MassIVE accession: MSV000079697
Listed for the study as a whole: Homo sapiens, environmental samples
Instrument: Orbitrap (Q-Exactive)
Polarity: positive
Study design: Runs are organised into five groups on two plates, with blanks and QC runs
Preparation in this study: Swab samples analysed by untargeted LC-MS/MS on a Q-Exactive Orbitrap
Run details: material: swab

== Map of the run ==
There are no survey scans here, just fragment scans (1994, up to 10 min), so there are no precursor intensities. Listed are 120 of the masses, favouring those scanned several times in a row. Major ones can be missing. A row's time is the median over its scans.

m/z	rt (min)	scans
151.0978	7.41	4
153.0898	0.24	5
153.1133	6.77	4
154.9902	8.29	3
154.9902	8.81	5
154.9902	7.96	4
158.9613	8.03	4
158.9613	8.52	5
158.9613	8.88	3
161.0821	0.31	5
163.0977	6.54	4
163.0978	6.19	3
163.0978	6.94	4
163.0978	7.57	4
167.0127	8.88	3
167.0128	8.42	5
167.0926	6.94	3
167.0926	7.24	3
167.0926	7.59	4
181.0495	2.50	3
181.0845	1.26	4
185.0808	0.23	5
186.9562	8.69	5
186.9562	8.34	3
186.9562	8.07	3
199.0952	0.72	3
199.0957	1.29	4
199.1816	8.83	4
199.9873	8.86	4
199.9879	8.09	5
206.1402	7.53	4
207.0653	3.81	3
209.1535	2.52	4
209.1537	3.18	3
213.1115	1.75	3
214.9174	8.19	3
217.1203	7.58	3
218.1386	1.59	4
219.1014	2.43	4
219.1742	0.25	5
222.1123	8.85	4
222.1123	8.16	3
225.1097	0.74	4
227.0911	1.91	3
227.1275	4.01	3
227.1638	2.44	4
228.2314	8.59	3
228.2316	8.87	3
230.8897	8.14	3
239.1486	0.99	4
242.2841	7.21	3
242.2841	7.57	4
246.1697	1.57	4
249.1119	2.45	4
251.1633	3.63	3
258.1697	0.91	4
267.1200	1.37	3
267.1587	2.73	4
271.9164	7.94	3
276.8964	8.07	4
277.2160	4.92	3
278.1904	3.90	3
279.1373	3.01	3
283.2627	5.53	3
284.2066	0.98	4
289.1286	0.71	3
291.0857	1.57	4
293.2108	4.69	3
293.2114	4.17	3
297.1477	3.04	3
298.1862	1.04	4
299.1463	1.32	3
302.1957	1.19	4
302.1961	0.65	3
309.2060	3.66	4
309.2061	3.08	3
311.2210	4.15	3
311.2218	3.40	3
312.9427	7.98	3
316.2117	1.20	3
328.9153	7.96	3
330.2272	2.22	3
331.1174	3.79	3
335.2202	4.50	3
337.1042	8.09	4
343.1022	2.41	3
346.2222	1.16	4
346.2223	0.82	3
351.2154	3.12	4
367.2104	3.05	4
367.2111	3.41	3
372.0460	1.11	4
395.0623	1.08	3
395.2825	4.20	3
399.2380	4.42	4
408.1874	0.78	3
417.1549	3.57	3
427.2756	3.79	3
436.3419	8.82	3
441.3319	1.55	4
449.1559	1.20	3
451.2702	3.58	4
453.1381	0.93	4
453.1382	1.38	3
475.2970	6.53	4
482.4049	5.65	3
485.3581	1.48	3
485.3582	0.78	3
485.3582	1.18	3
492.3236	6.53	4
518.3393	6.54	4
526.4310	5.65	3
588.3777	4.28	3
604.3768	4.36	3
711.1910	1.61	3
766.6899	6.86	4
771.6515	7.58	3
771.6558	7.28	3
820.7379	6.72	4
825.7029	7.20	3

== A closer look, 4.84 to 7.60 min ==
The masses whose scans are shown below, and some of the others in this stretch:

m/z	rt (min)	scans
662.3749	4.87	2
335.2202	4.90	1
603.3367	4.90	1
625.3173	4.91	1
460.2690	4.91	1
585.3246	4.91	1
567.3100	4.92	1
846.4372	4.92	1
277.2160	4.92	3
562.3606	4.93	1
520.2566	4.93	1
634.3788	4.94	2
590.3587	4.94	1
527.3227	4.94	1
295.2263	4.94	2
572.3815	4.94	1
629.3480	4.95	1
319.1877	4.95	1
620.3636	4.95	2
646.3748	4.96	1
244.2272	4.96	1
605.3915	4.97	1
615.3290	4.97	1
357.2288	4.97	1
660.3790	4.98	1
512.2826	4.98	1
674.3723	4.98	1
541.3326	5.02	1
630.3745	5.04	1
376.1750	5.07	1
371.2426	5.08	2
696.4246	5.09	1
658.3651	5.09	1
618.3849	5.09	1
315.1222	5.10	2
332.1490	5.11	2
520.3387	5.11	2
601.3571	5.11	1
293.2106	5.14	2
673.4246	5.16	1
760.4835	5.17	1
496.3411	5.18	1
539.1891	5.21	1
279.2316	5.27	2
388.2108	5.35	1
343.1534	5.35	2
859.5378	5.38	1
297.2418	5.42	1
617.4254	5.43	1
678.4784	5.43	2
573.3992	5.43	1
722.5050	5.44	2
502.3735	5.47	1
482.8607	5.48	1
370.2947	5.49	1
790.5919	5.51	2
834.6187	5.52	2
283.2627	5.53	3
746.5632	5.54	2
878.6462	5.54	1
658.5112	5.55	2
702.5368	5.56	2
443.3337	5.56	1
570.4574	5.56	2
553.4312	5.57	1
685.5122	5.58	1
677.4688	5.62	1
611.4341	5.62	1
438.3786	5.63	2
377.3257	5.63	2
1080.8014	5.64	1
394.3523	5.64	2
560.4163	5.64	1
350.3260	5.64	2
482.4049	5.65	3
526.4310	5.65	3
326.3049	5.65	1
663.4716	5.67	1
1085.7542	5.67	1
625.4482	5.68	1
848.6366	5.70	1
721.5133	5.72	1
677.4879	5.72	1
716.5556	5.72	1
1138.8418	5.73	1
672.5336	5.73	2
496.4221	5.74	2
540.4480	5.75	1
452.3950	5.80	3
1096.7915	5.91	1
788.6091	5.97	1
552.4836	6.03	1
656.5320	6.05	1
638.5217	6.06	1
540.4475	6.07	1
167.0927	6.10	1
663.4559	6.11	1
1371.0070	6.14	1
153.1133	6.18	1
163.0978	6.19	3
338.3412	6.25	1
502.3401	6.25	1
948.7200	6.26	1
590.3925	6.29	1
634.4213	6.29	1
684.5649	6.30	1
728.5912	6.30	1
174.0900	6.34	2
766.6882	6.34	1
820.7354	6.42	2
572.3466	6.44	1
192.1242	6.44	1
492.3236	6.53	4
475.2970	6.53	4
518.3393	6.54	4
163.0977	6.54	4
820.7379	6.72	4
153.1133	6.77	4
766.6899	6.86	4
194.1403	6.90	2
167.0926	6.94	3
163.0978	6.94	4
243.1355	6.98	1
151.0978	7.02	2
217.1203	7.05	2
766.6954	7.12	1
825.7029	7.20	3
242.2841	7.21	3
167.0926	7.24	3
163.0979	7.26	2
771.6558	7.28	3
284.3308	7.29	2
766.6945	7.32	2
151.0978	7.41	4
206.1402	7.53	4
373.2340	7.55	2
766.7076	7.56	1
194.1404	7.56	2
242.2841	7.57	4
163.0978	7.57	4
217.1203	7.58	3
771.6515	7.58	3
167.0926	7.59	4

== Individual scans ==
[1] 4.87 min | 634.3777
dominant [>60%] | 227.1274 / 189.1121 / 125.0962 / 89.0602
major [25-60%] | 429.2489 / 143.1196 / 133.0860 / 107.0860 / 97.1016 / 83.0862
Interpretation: Tentative composition C31H56NO12+. Confidence 0.61.
Peak assignments:
  83.0862 = C6H11+
  89.0602 = C4H9O2+
  97.1016 = C7H13+
  107.0860 = C8H11+
  189.1121 = C9H17O4+
  227.1274 = C12H19O4+
  429.2489 = C22H37O8+

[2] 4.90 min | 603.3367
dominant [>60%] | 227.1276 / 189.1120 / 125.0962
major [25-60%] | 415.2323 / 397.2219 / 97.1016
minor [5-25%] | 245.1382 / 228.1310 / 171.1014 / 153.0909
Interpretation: Tentative composition C30H51O12+.
Peak assignments:
  97.1016 = C7H13+
  153.0909 = C9H13O2+
  171.1014 = C9H15O3+
  189.1120 = C9H17O4+
  227.1276 = C12H19O4+
  245.1382 = C12H21O5+
  397.2219 = C21H33O7+
  415.2323 = C21H35O8+

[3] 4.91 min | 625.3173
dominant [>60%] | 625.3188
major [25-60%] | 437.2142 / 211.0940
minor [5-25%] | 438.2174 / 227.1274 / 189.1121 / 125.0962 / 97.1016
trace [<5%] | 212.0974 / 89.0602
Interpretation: Tentative composition C30H50NaO12+.
Peak assignments:
  89.0602 = C4H9O2+
  97.1016 = C7H13+
  189.1121 = C9H17O4+
  211.0940 = C9H16NaO4+
  227.1274 = C12H19O4+
  437.2142 = C21H34NaO8+
  625.3188 = precursor

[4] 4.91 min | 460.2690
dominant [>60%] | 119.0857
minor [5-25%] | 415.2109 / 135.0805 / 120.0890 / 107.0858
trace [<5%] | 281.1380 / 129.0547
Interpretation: Tentative composition C26H38NO6+. A better scan would help confirm this. Confidence 0.86.
Peak assignments:
  107.0858 = C8H11+
  119.0857 = C9H11+
  415.2109 = C24H31O6+ loss of C2H7N

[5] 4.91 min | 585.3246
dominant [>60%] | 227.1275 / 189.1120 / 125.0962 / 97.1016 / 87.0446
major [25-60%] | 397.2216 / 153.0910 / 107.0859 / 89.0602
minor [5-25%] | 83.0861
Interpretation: Tentative composition C30H49O11+.
Peak assignments:
  83.0861 = C6H11+
  87.0446 = C4H7O2+
  89.0602 = C4H9O2+
  97.1016 = C7H13+
  107.0859 = C8H11+
  153.0910 = C9H13O2+
  189.1120 = C9H17O4+
  227.1275 = C12H19O4+
  397.2216 = C21H33O7+

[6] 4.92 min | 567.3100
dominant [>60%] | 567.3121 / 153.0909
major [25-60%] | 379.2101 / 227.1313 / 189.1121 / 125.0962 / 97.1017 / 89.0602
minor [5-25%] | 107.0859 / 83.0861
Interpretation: Likely formula C28H48O10 ([M+Na]+, ion C28H48NaO10+). This ion alone may not settle the call. Confidence 0.71.
Peak assignments:
  83.0861 = C6H11+
  89.0602 = C4H9O2+
  97.1017 = C7H13+
  107.0859 = C8H11+
  153.0909 = C9H13O2+
  189.1121 = C9H17O4+
  567.3121 = precursor

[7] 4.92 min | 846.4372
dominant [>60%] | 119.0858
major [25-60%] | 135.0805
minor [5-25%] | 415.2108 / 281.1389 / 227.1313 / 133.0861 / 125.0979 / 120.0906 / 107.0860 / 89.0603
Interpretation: Likely formula C24H30O6 ([2M+NH4]+, ion C48H64NO12+). This ion alone may not settle the call. Confidence 0.74.
Peak assignments:
  107.0860 = C8H11+
  119.0858 = C9H11+
  281.1389 = C15H21O5+
  415.2108 = C24H31O6+

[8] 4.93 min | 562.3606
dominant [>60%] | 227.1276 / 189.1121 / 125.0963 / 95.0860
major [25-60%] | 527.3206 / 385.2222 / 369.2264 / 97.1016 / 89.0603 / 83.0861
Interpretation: Tentative composition C28H52NO10+.
Peak assignments:
  83.0861 = C6H11+
  89.0603 = C4H9O2+
  95.0860 = C7H11+
  97.1016 = C7H13+
  189.1121 = C9H17O4+
  227.1276 = C12H19O4+
  369.2264 = C20H33O6+
  385.2222 = C20H33O7+
  527.3206 = C28H47O9+ loss of H2O + NH3

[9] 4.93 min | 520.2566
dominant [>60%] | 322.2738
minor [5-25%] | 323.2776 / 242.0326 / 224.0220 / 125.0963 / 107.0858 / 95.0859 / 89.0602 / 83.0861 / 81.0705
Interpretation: By mass alone: 107.0858 C8H11+, 95.0859 C7H11+, 89.0602 C4H9O2+, 83.0861 C6H11+, 81.0705 C6H9+. Formula: undetermined. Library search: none.

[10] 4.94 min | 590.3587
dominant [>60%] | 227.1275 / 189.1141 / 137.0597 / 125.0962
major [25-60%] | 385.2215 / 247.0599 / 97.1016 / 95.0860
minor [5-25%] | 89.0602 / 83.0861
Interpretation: By mass alone: 97.1016 C7H13+, 95.0860 C7H11+, 89.0602 C4H9O2+, 83.0861 C6H11+. Commonly read as 89.0602 (polyethylene glycol unit), though other structures fit. Formula: undetermined. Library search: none.

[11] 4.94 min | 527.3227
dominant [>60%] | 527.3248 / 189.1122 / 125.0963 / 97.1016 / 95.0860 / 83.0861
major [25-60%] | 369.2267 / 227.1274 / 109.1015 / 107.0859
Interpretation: By mass alone: 109.1015 C8H13+, 107.0859 C8H11+, 97.1016 C7H13+, 95.0860 C7H11+, 83.0861 C6H11+. Tentative formulas, best first: C28H47O9+ 0.42. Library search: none.

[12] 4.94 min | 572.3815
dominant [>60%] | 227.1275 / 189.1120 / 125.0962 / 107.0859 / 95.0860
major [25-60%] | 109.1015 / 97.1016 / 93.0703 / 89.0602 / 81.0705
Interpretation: Tentative composition C30H54NO9+. The call may need more than this one scan. Confidence 0.52.
Peak assignments:
  81.0705 = C6H9+
  89.0602 = C4H9O2+
  93.0703 = C7H9+
  95.0860 = C7H11+
  97.1016 = C7H13+
  107.0859 = C8H11+
  109.1015 = C8H13+
  189.1120 = C9H17O4+
  227.1275 = C12H19O4+

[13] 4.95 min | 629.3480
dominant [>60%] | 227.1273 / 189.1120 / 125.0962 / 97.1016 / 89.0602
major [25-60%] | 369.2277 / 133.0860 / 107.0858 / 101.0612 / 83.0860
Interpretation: By mass alone: 107.0858 C8H11+, 97.1016 C7H13+, 89.0602 C4H9O2+, 83.0860 C6H11+. Commonly read as 89.0602 (polyethylene glycol unit), though other structures fit. Formula: undetermined. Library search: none.

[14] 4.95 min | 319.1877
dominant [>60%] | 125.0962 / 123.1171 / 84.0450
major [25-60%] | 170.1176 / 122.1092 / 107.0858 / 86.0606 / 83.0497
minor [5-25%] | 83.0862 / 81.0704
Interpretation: Tentative composition C14H27N2O6+. This ion alone may not settle the call. Confidence 0.73.
Peak assignments:
  81.0704 = C6H9+
  83.0497 = C5H7O+
  83.0862 = C6H11+
  84.0450 = C4H6NO+
  86.0606 = C4H8NO+
  107.0858 = C8H11+
  123.1171 = C9H15+
  170.1176 = C9H16NO2+

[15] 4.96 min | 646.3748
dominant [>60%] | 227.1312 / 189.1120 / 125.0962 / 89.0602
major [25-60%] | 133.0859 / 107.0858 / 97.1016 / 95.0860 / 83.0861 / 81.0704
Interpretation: By mass alone: 107.0858 C8H11+, 97.1016 C7H13+, 95.0860 C7H11+, 89.0602 C4H9O2+, 83.0861 C6H11+, 81.0704 C6H9+. Commonly read as 89.0602 (polyethylene glycol unit), though other structures fit. Formula: undetermined. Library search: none.

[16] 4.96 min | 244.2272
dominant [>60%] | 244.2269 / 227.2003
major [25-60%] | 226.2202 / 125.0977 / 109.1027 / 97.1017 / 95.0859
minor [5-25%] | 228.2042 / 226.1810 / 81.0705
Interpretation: The ion is C14H30NO2+. A better scan would help confirm this. Confidence 0.97.
Peak assignments:
  81.0705 = C6H9+
  95.0859 = C7H11+
  97.1017 = C7H13+
  227.2003 = C14H27O2+ loss of NH3
  244.2269 = precursor

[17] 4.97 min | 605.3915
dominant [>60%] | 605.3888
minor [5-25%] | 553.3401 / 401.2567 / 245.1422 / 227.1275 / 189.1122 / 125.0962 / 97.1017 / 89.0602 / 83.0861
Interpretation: By mass alone: 97.1017 C7H13+, 89.0602 C4H9O2+, 83.0861 C6H11+. Commonly read as 89.0602 (polyethylene glycol unit), though other structures fit. Formula: undetermined. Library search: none.

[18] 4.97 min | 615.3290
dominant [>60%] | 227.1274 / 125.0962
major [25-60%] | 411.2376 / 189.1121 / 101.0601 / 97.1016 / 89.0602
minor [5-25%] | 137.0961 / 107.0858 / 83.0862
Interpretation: By mass alone: 107.0858 C8H11+, 101.0601 C5H9O2+, 97.1016 C7H13+, 89.0602 C4H9O2+, 83.0862 C6H11+. Commonly read as 89.0602 (polyethylene glycol unit), though other structures fit. Tentative formulas, best first: C31H52O10P+ 0.26. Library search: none.

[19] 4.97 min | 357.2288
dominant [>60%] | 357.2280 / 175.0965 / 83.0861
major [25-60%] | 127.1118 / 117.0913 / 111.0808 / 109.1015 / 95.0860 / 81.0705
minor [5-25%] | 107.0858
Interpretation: By mass alone: 117.0913 C6H13O2+, 111.0808 C7H11O+, 109.1015 C8H13+, 107.0858 C8H11+, 95.0860 C7H11+, 83.0861 C6H11+, 81.0705 C6H9+. Tentative formulas, best first: C19H33O6+ 0.26. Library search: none. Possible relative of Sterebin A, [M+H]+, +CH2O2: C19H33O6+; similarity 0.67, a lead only.

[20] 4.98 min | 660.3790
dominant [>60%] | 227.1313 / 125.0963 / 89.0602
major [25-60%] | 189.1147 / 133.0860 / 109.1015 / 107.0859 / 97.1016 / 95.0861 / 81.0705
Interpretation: By mass alone: 109.1015 C8H13+, 107.0859 C8H11+, 97.1016 C7H13+, 95.0861 C7H11+, 89.0602 C4H9O2+, 81.0705 C6H9+. Commonly read as 89.0602 (polyethylene glycol unit), though other structures fit. Formula: undetermined. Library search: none.

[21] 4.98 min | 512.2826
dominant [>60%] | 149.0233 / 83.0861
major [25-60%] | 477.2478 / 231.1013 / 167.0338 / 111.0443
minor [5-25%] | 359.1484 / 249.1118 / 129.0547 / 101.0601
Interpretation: Tentative composition C26H42NO9+. Confidence 0.55.
Peak assignments:
  83.0861 = C6H11+
  101.0601 = C5H9O2+
  111.0443 = C6H7O2+
  129.0547 = C6H9O3+
  149.0233 = C8H5O3+
  167.0338 = C8H7O4+
  231.1013 = C14H15O3+
  249.1118 = C14H17O4+
  477.2478 = C26H37O8+ loss of H2O + NH3
Structure candidates for C26H38O9 [M+NH4]+, most likely first:
  O=C(O)CCCCC(=O)OCCCCCCOC(=O)c1ccc(C(=O)OCCCCCCO)cc1: 24%
  other: 76%

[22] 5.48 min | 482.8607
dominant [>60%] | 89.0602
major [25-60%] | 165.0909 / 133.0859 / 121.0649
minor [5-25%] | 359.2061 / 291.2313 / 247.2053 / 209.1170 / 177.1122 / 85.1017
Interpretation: By mass alone: 121.0649 C8H9O+, 89.0602 C4H9O2+, 85.1017 C6H13+. Commonly read as 89.0602 (polyethylene glycol unit), though other structures fit. Formula: undetermined. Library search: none.

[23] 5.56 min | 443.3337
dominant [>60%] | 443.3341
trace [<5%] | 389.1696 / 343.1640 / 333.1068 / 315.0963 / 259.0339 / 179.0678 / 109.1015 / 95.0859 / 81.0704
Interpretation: By mass alone: 109.1015 C8H13+, 95.0859 C7H11+, 81.0704 C6H9+. Formula: undetermined. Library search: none.

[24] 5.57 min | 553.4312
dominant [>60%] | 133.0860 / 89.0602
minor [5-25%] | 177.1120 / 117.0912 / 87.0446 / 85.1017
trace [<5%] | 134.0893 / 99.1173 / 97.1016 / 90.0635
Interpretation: Tentative composition C29H61O9+. Confidence 0.88. Class: Organooxygen compounds.
Peak assignments:
  85.1017 = C6H13+
  87.0446 = C4H7O2+
  89.0602 = C4H9O2+
  117.0912 = C6H13O2+
  177.1120 = C8H17O4+

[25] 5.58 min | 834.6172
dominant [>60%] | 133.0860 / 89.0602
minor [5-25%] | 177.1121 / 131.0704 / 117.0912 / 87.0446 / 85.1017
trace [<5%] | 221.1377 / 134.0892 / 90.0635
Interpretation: [M+NH4]+ of C41H84O15; a weak lead is CCCCCCCCCCCCCOCCOCCOCCOCCOCCOCCOCCOCCOCCOCCOCCOCCOCCOCCO or something close to it. Confidence 0.51. Class: Organooxygen compounds.
Peak assignments:
  85.1017 = C6H13+
  87.0446 = C4H7O2+
  89.0602 = C4H9O2+
  117.0912 = C6H13O2+
  131.0704 = C6H11O3+
  177.1121 = C8H17O4+
Structure candidates for C41H84O15 [M+NH4]+, most likely first:
  CCCCCCCCCCCCCOCCOCCOCCOCCOCCOCCOCCOCCOCCOCCOCCOCCOCCOCCO: 37%
  CC(C)CCCCCCCCCCOCCOCCOCCOCCOCCOCCOCCOCCOCCOCCOCCOCCOCCOCCO: 5%
  other: 58%

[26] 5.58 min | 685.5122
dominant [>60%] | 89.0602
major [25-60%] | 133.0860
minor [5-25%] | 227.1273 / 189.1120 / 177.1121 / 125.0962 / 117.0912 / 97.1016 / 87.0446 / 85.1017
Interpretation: By mass alone: 117.0912 C6H13O2+, 97.1016 C7H13+, 89.0602 C4H9O2+, 87.0446 C4H7O2+, 85.1017 C6H13+. Commonly read as 89.0602 (polyethylene glycol unit), though other structures fit. Formula: undetermined. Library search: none.

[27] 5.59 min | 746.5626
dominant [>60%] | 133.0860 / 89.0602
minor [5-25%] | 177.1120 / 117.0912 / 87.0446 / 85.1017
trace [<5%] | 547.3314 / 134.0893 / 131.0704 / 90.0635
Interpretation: Tentative composition C37H80NO13+. Confidence 0.66. Class: Organooxygen compounds.
Peak assignments:
  85.1017 = C6H13+
  87.0446 = C4H7O2+
  89.0602 = C4H9O2+
  117.0912 = C6H13O2+
  131.0704 = C6H11O3+
  177.1120 = C8H17O4+
  547.3314 = C24H51O13+
Structure candidates for C37H76O13 [M+NH4]+, most likely first:
  CCCCCCCCCCCCCOCCOCCOCCOCCOCCOCCOCCOCCOCCOCCOCCOCCO: 16%
  CCCCCCCCCCCC(C)OCCOCCOCCOCCOCCOCCOCCOCCOCCOCCOCCOCCO (in silico): 6%
  other: 78%

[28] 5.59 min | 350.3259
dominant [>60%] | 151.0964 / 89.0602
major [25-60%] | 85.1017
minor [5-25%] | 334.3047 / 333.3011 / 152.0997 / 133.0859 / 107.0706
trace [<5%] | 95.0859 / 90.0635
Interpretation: [M+NH4]+ of C19H40O4; a weak lead is 2-[2-(2-tridecoxyethoxy)ethoxy]ethanol, CCCCCCCCCCCCCOCCOCCOCCO or something close to it. Confidence 0.56.
Peak assignments:
  85.1017 = C6H13+
  95.0859 = C7H11+
  107.0706 = C4H11O3+
  151.0964 = C6H15O4+
  333.3011 = C19H41O4+ loss of NH3

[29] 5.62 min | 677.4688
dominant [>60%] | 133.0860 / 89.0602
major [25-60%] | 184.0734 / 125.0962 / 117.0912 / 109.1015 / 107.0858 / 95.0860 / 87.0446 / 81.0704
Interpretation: By mass alone: 117.0912 C6H13O2+, 109.1015 C8H13+, 107.0858 C8H11+, 95.0860 C7H11+, 89.0602 C4H9O2+, 87.0446 C4H7O2+, 81.0704 C6H9+. Commonly read as 89.0602 (polyethylene glycol unit), though other structures fit. Formula: undetermined. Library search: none.

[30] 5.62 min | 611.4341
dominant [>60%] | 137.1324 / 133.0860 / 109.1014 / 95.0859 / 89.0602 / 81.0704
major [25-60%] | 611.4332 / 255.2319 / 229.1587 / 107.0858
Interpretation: Tentative composition C31H63O11+. This ion alone may not settle the call. Confidence 0.75.
Peak assignments:
  81.0704 = C6H9+
  89.0602 = C4H9O2+
  95.0859 = C7H11+
  107.0858 = C8H11+
  109.1014 = C8H13+
  137.1324 = C10H17+
  229.1587 = C16H21O+
  255.2319 = C16H31O2+
  611.4332 = precursor

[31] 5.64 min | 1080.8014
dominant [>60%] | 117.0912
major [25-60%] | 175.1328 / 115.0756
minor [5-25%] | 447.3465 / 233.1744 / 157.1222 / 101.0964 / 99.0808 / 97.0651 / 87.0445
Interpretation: [M+NH4]+ of C54H110O19; best candidate, uncertain: CC(O)COC(C)COC(C)COC(C)COC(C)COC(C)COC(C)COC(C)COC(C)COC(C)COC(C)COC(C)COC(C)COC(C)COC(C)COC(C)COC(C)COC(C)CO. Confidence 0.63. Class: Organooxygen compounds.
Peak assignments:
  87.0445 = C4H7O2+
  97.0651 = C6H9O+
  99.0808 = C6H11O+
  101.0964 = C6H13O+
  115.0756 = C6H11O2+
  117.0912 = C6H13O2+
  157.1222 = C9H17O2+
  175.1328 = C9H19O3+
  233.1744 = C12H25O4+
  447.3465 = C28H47O4+
Structure candidates for C54H110O19 [M+NH4]+, most likely first:
  CC(O)COC(C)COC(C)COC(C)COC(C)COC(C)COC(C)COC(C)COC(C)COC(C)COC(C)COC(C)COC(C)COC(C)COC(C)COC(C)COC(C)COC(C)CO: 63%
  other: 37%

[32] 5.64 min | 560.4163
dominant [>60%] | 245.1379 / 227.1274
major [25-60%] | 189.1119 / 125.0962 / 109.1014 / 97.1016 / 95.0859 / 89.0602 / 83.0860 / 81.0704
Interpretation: Tentative composition C30H58NO8+.
Peak assignments:
  81.0704 = C6H9+
  83.0860 = C6H11+
  95.0859 = C7H11+
  97.1016 = C7H13+
  109.1014 = C8H13+
  189.1119 = C9H17O4+
  227.1274 = C12H19O4+
  245.1379 = C12H21O5+

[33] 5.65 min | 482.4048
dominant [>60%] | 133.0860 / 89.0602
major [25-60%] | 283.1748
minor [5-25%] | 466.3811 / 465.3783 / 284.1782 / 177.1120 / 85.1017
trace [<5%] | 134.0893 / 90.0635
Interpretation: Likely formula C25H52O7 ([M+NH4]+, ion C25H56NO7+). Confidence 0.86. Class: Organooxygen compounds.
Peak assignments:
  85.1017 = C6H13+
  283.1748 = C12H27O7+
  465.3783 = C25H53O7+ loss of NH3
Structure candidates for C25H52O7 [M+NH4]+, most likely first:
  CCCCCCCCCCCCCOCCOCCOCCOCCOCCOCCO: 27%
  CCCCCCCCCCCC(C)OCCOCCOCCOCCOCCOCCO (in silico): 8%
  other: 65%

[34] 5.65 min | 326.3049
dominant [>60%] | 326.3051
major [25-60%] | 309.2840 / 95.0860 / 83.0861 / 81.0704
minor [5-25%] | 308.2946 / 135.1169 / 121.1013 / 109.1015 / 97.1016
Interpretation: The ion is C20H40NO2+. Confidence 1.00.
Peak assignments:
  81.0704 = C6H9+
  83.0861 = C6H11+
  95.0860 = C7H11+
  97.1016 = C7H13+
  109.1015 = C8H13+
  121.1013 = C9H13+
  135.1169 = C10H15+
  308.2946 = C20H38NO+ loss of H2O
  326.3051 = precursor

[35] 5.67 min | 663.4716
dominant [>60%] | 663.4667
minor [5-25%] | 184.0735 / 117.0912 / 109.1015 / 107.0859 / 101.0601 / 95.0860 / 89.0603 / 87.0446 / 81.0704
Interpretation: By mass alone: 117.0912 C6H13O2+, 109.1015 C8H13+, 107.0859 C8H11+, 101.0601 C5H9O2+, 95.0860 C7H11+, 89.0603 C4H9O2+, 87.0446 C4H7O2+, 81.0704 C6H9+. Commonly read as 89.0603 (polyethylene glycol unit), though other structures fit. Formula: undetermined. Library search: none.

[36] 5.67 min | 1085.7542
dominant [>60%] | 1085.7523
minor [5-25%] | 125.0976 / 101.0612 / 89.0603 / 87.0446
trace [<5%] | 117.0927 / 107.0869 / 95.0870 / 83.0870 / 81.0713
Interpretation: Appears at about the same time as scan 31, and the two masses fit one molecule, C54H110O19, as [M+NH4]+ there and [M+Na]+ here. That would make the ion C54H110NaO19+.

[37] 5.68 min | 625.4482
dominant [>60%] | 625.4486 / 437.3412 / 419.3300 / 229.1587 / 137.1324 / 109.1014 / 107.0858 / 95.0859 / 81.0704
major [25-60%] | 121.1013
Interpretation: Tentative formulas, best first: C39H61O6+ 0.63. If right, neutral C39H60O6, [M+H]+. Assuming C39H61O6+: peaks explained: 437.3412 C30H45O2+, 419.3300 C30H43O+, 229.1587 C16H21O+, 137.1324 C10H17+, 121.1013 C9H13+, 109.1014 C8H13+, 107.0858 C8H11+, 95.0859 C7H11+, 81.0704 C6H9+. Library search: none.

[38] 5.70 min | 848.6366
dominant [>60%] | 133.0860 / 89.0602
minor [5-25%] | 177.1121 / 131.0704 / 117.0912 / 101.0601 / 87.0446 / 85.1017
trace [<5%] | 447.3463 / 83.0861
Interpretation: By mass alone: 131.0704 C6H11O3+, 117.0912 C6H13O2+, 101.0601 C5H9O2+, 89.0602 C4H9O2+, 87.0446 C4H7O2+, 85.1017 C6H13+. Commonly read as 89.0602 (polyethylene glycol unit), though other structures fit. Formula: undetermined. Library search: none.

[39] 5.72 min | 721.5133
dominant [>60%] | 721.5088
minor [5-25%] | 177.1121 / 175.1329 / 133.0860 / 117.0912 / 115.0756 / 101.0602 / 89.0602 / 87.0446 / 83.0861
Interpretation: Tentative composition C38H73O12+. This ion alone may not settle the call. Confidence 0.70.
Peak assignments:
  83.0861 = C6H11+
  87.0446 = C4H7O2+
  89.0602 = C4H9O2+
  101.0602 = C5H9O2+
  115.0756 = C6H11O2+
  117.0912 = C6H13O2+
  175.1329 = C9H19O3+
  177.1121 = C8H17O4+
  721.5088 = precursor

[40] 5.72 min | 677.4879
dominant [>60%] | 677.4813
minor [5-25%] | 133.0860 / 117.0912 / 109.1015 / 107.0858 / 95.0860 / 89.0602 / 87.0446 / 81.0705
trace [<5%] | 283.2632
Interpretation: By mass alone: 117.0912 C6H13O2+, 109.1015 C8H13+, 107.0858 C8H11+, 95.0860 C7H11+, 89.0602 C4H9O2+, 87.0446 C4H7O2+, 81.0705 C6H9+. Commonly read as 89.0602 (polyethylene glycol unit), though other structures fit. Formula: undetermined. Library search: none.

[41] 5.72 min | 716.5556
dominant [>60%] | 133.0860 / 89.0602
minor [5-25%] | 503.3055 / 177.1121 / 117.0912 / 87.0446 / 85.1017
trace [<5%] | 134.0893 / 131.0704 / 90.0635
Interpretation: Likely formula C36H74O12 ([M+NH4]+, ion C36H78NO12+). Confidence 0.75. Class: Organooxygen compounds.
Peak assignments:
  85.1017 = C6H13+
  87.0446 = C4H7O2+
  89.0602 = C4H9O2+
  117.0912 = C6H13O2+
  177.1121 = C8H17O4+
  503.3055 = C22H47O12+
Structure candidates for C36H74O12 [M+NH4]+, most likely first:
  CCCCCCCCCCCCCCOCCOCCOCCOCCOCCOCCOCCOCCOCCOCCOCCO: 46%
  other: 54%

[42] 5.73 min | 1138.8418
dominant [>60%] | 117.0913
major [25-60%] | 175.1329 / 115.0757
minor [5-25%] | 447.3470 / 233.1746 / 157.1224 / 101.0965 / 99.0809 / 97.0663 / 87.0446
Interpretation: [M+NH4]+ of C57H116O20; best candidate, uncertain: CC(O)COC(C)COC(C)COC(C)COC(C)COC(C)COC(C)COC(C)COC(C)COC(C)COC(C)COC(C)COC(C)COC(C)COC(C)COC(C)COC(C)COC(C)COC(C)CO. Confidence 0.62.
Peak assignments:
  87.0446 = C4H7O2+
  99.0809 = C6H11O+
  101.0965 = C6H13O+
  115.0757 = C6H11O2+
  117.0913 = C6H13O2+
  157.1224 = C9H17O2+
  175.1329 = C9H19O3+
  233.1746 = C12H25O4+
  447.3470 = C28H47O4+
Structure candidates for C57H116O20 [M+NH4]+, most likely first:
  CC(O)COC(C)COC(C)COC(C)COC(C)COC(C)COC(C)COC(C)COC(C)COC(C)COC(C)COC(C)COC(C)COC(C)COC(C)COC(C)COC(C)COC(C)COC(C)CO: 62%
  other: 38%

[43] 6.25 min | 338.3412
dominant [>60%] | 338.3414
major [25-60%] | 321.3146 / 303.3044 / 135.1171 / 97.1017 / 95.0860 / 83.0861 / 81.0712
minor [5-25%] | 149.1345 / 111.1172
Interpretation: Likely formula C22H43NO ([M+H]+, ion C22H44NO+). Confidence 0.97. Class: Fatty Acyls.
Peak assignments:
  83.0861 = C6H11+
  95.0860 = C7H11+
  97.1017 = C7H13+
  111.1172 = C8H15+
  135.1171 = C10H15+
  303.3044 = C22H39+ loss of H2O + NH3
  321.3146 = C22H41O+ loss of NH3
  338.3414 = precursor

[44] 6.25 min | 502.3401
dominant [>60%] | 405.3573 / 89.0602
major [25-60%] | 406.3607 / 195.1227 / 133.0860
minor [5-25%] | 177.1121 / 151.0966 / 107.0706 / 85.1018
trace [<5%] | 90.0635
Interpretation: [M+NH4]+ of C23H48O8S; a weak lead is CCCCCCCCCCCCCCCOCCOCCOCCOCCOS(=O)(=O)O or something close to it. Confidence 0.65. Class: Organic sulfuric acids and derivatives.
Peak assignments:
  85.1018 = C6H13+
  89.0602 = C4H9O2+
  107.0706 = C4H11O3+
  151.0966 = C6H15O4+
  177.1121 = C8H17O4+
  195.1227 = C8H19O5+
  405.3573 = C23H49O5+ loss of H3NO3S

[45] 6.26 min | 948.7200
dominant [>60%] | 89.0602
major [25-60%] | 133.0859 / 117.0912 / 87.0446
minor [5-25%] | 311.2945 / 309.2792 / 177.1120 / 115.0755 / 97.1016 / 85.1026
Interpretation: Likely formula C48H98O16 ([M+NH4]+, ion C48H102NO16+). Confidence 0.86.
Peak assignments:
  87.0446 = C4H7O2+
  89.0602 = C4H9O2+
  97.1016 = C7H13+
  115.0755 = C6H11O2+
  117.0912 = C6H13O2+
  177.1120 = C8H17O4+
  309.2792 = C20H37O2+
  311.2945 = C20H39O2+
Structure candidates for C48H98O16 [M+NH4]+, most likely first:
  CCCCCCCCCCCCCCCCCCOCCOCCOCCOCCOCCOCCOCCOCCOCCOCCOCCOCCOCCOCCOCCO: 48%
  other: 52%

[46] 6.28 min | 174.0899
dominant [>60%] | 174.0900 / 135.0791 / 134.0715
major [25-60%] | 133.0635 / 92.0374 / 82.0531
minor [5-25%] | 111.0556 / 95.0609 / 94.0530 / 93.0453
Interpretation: By mass alone: 134.0715 C7H8N3+, 95.0609 C5H7N2+. Formula: undetermined. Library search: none.

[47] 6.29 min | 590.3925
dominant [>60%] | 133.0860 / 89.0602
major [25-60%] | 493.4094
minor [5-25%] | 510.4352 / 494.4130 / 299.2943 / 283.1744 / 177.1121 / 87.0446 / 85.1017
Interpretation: Tentative composition C27H60NO10S+. Confidence 0.63.
Peak assignments:
  85.1017 = C6H13+
  87.0446 = C4H7O2+
  89.0602 = C4H9O2+
  177.1121 = C8H17O4+
  299.2943 = C19H39O2+
  493.4094 = C27H57O7+ loss of H3NO3S
Structure candidates for C27H56O10S [M+NH4]+, most likely first:
  CCCCCCCCCCCCCCCOCCOCCOCCOCCOCCOCCOS(=O)(=O)O: 49%
  other: 51%

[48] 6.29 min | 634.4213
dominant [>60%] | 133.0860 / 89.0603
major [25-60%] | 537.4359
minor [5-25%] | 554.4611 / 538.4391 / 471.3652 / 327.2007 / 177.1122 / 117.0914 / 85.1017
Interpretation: Likely formula C29H60O11S ([M+NH4]+, ion C29H64NO11S+). Confidence 0.87.
Peak assignments:
  85.1017 = C6H13+
  89.0603 = C4H9O2+
  117.0914 = C6H13O2+
  177.1122 = C8H17O4+
  537.4359 = C29H61O8+ loss of H3NO3S
Structure candidates for C29H60O11S [M+NH4]+, most likely first:
  CCCCCCCCCCCCCCCOCCOCCOCCOCCOCCOCCOCCOS(=O)(=O)O (in silico): 15%
  other: 85%

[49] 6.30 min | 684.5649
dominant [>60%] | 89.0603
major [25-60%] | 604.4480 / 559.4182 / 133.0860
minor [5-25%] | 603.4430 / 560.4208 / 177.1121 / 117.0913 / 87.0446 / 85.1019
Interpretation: Likely formula C36H74O10 ([M+NH4]+, ion C36H78NO10+). Confidence 0.79.
Peak assignments:
  85.1019 = C6H13+
  87.0446 = C4H7O2+
  117.0913 = C6H13O2+
Structure candidates for C36H74O10 [M+NH4]+, most likely first:
  CCCCCCCCCCCCCCCCCCOCCOCCOCCOCCOCCOCCOCCOCCOCCO: 44%
  other: 56%

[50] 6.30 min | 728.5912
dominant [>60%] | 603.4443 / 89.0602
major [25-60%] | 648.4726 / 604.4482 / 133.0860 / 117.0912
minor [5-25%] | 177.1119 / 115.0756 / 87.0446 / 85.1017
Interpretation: Likely formula C38H78O11 ([M+NH4]+, ion C38H82NO11+). A better scan would help confirm this. Confidence 0.70.
Peak assignments:
  85.1017 = C6H13+
  87.0446 = C4H7O2+
  115.0756 = C6H11O2+
  117.0912 = C6H13O2+

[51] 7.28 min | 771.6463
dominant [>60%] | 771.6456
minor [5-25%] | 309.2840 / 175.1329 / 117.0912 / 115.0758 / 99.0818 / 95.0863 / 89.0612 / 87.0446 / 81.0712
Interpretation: By mass alone: 117.0912 C6H13O2+, 115.0758 C6H11O2+, 95.0863 C7H11+, 87.0446 C4H7O2+. Formula: undetermined. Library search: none.

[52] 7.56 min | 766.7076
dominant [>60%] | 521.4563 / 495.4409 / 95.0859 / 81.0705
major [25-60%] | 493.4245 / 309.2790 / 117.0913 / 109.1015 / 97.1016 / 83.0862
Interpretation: By mass alone: 117.0913 C6H13O2+, 109.1015 C8H13+, 97.1016 C7H13+, 95.0859 C7H11+, 83.0862 C6H11+, 81.0705 C6H9+. Formula: undetermined. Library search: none.

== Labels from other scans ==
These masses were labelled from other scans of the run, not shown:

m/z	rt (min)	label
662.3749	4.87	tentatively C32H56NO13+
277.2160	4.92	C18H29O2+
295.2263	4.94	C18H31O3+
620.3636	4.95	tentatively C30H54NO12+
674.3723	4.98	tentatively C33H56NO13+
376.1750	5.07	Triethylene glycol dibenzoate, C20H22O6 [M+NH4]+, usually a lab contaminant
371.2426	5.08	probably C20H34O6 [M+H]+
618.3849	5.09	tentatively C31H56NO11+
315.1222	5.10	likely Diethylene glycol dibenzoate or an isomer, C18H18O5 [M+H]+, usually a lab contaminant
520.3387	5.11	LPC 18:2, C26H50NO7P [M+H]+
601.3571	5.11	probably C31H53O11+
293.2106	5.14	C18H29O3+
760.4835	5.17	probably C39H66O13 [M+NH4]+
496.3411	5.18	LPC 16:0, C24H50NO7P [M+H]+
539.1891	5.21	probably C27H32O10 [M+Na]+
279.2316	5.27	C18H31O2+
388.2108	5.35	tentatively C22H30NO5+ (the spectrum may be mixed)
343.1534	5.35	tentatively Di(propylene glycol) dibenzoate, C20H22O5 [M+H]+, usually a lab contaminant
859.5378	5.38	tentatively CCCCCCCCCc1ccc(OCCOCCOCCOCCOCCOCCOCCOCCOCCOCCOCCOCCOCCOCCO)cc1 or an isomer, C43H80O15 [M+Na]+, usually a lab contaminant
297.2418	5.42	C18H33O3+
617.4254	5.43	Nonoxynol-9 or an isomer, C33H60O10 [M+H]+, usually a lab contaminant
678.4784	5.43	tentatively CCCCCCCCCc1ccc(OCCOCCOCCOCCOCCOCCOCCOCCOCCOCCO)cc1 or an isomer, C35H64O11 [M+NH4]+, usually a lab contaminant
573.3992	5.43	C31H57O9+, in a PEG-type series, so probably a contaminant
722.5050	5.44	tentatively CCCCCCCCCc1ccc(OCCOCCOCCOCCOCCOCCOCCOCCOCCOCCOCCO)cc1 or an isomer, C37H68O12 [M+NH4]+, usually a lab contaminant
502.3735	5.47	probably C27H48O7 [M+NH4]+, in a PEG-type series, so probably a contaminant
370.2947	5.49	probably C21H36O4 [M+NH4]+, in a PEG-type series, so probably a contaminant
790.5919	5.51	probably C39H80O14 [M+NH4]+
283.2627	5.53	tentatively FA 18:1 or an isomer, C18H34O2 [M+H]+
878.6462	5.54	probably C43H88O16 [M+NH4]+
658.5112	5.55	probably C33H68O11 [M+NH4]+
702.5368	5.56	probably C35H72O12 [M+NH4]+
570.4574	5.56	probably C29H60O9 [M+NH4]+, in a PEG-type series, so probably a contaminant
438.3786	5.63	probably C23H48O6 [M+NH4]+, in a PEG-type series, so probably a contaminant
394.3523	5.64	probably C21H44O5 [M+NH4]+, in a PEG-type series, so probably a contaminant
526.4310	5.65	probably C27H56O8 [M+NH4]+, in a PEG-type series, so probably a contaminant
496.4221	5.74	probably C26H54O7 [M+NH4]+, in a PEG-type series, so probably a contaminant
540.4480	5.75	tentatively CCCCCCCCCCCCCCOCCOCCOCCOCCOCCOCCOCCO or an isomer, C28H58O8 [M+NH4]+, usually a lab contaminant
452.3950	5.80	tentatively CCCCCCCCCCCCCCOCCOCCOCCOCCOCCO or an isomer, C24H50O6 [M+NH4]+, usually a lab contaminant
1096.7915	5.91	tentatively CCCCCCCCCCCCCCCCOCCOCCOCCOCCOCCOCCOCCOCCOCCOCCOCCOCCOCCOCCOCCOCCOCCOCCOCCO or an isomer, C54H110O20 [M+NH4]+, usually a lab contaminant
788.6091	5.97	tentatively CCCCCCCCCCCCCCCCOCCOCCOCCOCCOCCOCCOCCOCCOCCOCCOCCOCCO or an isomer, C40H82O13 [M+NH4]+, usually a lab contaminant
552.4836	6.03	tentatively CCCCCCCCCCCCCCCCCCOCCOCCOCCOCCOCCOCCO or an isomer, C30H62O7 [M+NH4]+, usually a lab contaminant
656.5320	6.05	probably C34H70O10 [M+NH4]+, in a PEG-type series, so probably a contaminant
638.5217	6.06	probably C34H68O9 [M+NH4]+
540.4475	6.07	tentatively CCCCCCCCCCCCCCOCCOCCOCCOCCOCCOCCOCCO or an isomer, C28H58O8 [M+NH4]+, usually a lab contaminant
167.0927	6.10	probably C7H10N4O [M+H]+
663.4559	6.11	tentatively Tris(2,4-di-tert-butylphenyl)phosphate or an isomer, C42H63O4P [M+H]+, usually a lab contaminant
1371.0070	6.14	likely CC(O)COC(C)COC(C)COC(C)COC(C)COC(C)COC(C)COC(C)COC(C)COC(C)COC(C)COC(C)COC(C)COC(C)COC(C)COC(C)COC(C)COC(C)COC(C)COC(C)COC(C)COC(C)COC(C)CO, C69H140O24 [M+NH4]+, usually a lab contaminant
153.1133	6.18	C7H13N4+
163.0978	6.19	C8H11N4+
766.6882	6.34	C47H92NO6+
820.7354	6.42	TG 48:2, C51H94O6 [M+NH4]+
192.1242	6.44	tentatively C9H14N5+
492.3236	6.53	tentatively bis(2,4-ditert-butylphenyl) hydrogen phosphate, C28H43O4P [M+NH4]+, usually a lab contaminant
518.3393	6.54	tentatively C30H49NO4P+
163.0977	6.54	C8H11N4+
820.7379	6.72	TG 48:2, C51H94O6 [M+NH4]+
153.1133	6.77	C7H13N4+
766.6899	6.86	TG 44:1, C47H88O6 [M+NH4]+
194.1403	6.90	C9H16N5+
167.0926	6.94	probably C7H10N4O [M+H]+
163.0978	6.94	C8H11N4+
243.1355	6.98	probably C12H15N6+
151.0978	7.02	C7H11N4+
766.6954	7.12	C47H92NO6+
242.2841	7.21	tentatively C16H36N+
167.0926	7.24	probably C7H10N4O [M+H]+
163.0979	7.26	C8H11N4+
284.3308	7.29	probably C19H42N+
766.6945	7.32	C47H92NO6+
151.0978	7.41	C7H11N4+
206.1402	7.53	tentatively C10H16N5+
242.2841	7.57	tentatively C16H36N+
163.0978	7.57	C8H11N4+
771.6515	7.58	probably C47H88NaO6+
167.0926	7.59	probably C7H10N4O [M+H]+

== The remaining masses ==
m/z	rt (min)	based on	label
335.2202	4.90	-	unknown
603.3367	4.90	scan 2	tentatively C30H51O12+
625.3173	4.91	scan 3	tentatively C30H50NaO12+
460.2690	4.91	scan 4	tentatively C26H38NO6+
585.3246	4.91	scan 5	tentatively C30H49O11+
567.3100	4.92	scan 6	probably C28H48O10 [M+Na]+
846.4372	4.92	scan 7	probably C24H30O6 [2M+NH4]+
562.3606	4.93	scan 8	tentatively C28H52NO10+
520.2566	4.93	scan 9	unknown
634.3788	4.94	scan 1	tentatively C31H56NO12+
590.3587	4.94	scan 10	unknown
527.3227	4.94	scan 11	unknown
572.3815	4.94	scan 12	tentatively C30H54NO9+
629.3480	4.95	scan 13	unknown
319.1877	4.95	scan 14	tentatively C14H27N2O6+
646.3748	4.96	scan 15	unknown
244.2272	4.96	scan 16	probably C14H30NO2+
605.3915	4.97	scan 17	unknown
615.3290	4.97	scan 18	unknown
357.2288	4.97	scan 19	unknown
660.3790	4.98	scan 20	unknown
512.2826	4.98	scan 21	tentatively C26H42NO9+
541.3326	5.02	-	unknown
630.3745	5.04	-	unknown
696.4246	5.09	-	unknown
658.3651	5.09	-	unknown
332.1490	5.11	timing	probably [M+NH4]+ of the molecule that gives 315.1222 (likely Diethylene glycol dibenzoate or an isomer), usually a lab contaminant
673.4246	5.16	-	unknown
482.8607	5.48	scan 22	unknown
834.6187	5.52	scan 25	tentatively CCCCCCCCCCCCCOCCOCCOCCOCCOCCOCCOCCOCCOCCOCCOCCOCCOCCOCCO or an isomer, C41H84O15 [M+NH4]+, usually a lab contaminant
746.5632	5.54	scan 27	tentatively C37H80NO13+
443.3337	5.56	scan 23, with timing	probably [M+Na]+ of the molecule that gives 438.3786 (C23H48O6), in a PEG-type series, so probably a contaminant
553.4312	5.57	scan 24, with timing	probably [M+H]+ of the molecule that gives 570.4574 (C29H60O9), in a PEG-type series, so probably a contaminant
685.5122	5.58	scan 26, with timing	probably [M+H]+ of the molecule that gives 702.5368 (C35H72O12)
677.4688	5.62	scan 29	unknown
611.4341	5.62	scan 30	tentatively C31H63O11+
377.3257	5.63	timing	probably [M+H]+ of the molecule that gives 394.3523 (C21H44O5), in a PEG-type series, so probably a contaminant
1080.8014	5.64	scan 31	tentatively CC(O)COC(C)COC(C)COC(C)COC(C)COC(C)COC(C)COC(C)COC(C)COC(C)COC(C)COC(C)COC(C)COC(C)COC(C)COC(C)COC(C)COC(C)CO, C54H110O19 [M+NH4]+, usually a lab contaminant
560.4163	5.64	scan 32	tentatively C30H58NO8+
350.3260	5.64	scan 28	tentatively 2-[2-(2-tridecoxyethoxy)ethoxy]ethanol or an isomer, C19H40O4 [M+NH4]+, usually a lab contaminant
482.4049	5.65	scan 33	probably C25H52O7 [M+NH4]+, in a PEG-type series, so probably a contaminant
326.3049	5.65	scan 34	C20H40NO2+
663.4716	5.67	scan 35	unknown
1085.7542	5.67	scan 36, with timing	probably [M+Na]+ of the molecule that gives 1080.8014 (C54H110O19), usually a lab contaminant
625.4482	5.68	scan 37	unknown
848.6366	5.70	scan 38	unknown
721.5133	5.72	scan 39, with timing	tentatively C38H73O12+, though it may just be [M+Na]+ of the molecule that gives 716.5556 (C36H74O12)
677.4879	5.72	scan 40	unknown
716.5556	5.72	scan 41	probably C36H74O12 [M+NH4]+
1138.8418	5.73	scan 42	tentatively CC(O)COC(C)COC(C)COC(C)COC(C)COC(C)COC(C)COC(C)COC(C)COC(C)COC(C)COC(C)COC(C)COC(C)COC(C)COC(C)COC(C)COC(C)COC(C)CO, C57H116O20 [M+NH4]+, usually a lab contaminant
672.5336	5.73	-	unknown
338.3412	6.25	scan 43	probably C22H43NO [M+H]+
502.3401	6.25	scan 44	tentatively CCCCCCCCCCCCCCCOCCOCCOCCOCCOS(=O)(=O)O or an isomer, C23H48O8S [M+NH4]+, usually a lab contaminant
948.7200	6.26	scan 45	probably C48H98O16 [M+NH4]+
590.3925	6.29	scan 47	tentatively C27H60NO10S+
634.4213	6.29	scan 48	probably C29H60O11S [M+NH4]+
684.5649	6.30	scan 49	probably C36H74O10 [M+NH4]+
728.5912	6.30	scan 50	probably C38H78O11 [M+NH4]+
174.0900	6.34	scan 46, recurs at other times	unknown (perhaps background, or a peak's tail)
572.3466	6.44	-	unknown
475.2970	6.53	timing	probably [M+H]+ of the molecule that gives 492.3236 (C28H43O4P), usually a lab contaminant
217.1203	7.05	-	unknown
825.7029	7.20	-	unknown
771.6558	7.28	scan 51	unknown
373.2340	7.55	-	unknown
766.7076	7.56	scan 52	unknown
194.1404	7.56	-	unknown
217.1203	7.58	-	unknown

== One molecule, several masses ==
- At 5.10 min, 2 masses probably come from one molecule, likely Diethylene glycol dibenzoate or an isomer (C18H18O5), usually a lab contaminant: 315.1222 [M+H]+ and 332.1490 [M+NH4]+.
- At 5.56 min, 2 masses probably come from one molecule, C35H72O12: 702.5368 [M+NH4]+ and 685.5122 [M+H]+.
- At 5.56 min, 2 masses probably come from one molecule, C29H60O9, in a PEG-type series, so probably a contaminant: 570.4574 [M+NH4]+ and 553.4312 [M+H]+.
- At 5.63 min, 2 masses probably come from one molecule, C23H48O6, in a PEG-type series, so probably a contaminant: 438.3786 [M+NH4]+ and 443.3337 [M+Na]+.
- At 5.64 min, 2 masses probably come from one molecule, tentatively CC(O)COC(C)COC(C)COC(C)COC(C)COC(C)COC(C)COC(C)COC(C)COC(C)COC(C)COC(C)COC(C)COC(C)COC(C)COC(C)COC(C)COC(C)CO (C54H110O19), usually a lab contaminant: 1080.8014 [M+NH4]+ and 1085.7542 [M+Na]+.
- At 5.64 min, 2 masses probably come from one molecule, C21H44O5, in a PEG-type series, so probably a contaminant: 394.3523 [M+NH4]+ and 377.3257 [M+H]+.
- At 6.53 min, 2 masses probably come from one molecule, tentatively bis(2,4-ditert-butylphenyl) hydrogen phosphate (C28H43O4P), usually a lab contaminant: 492.3236 [M+NH4]+ and 475.2970 [M+H]+.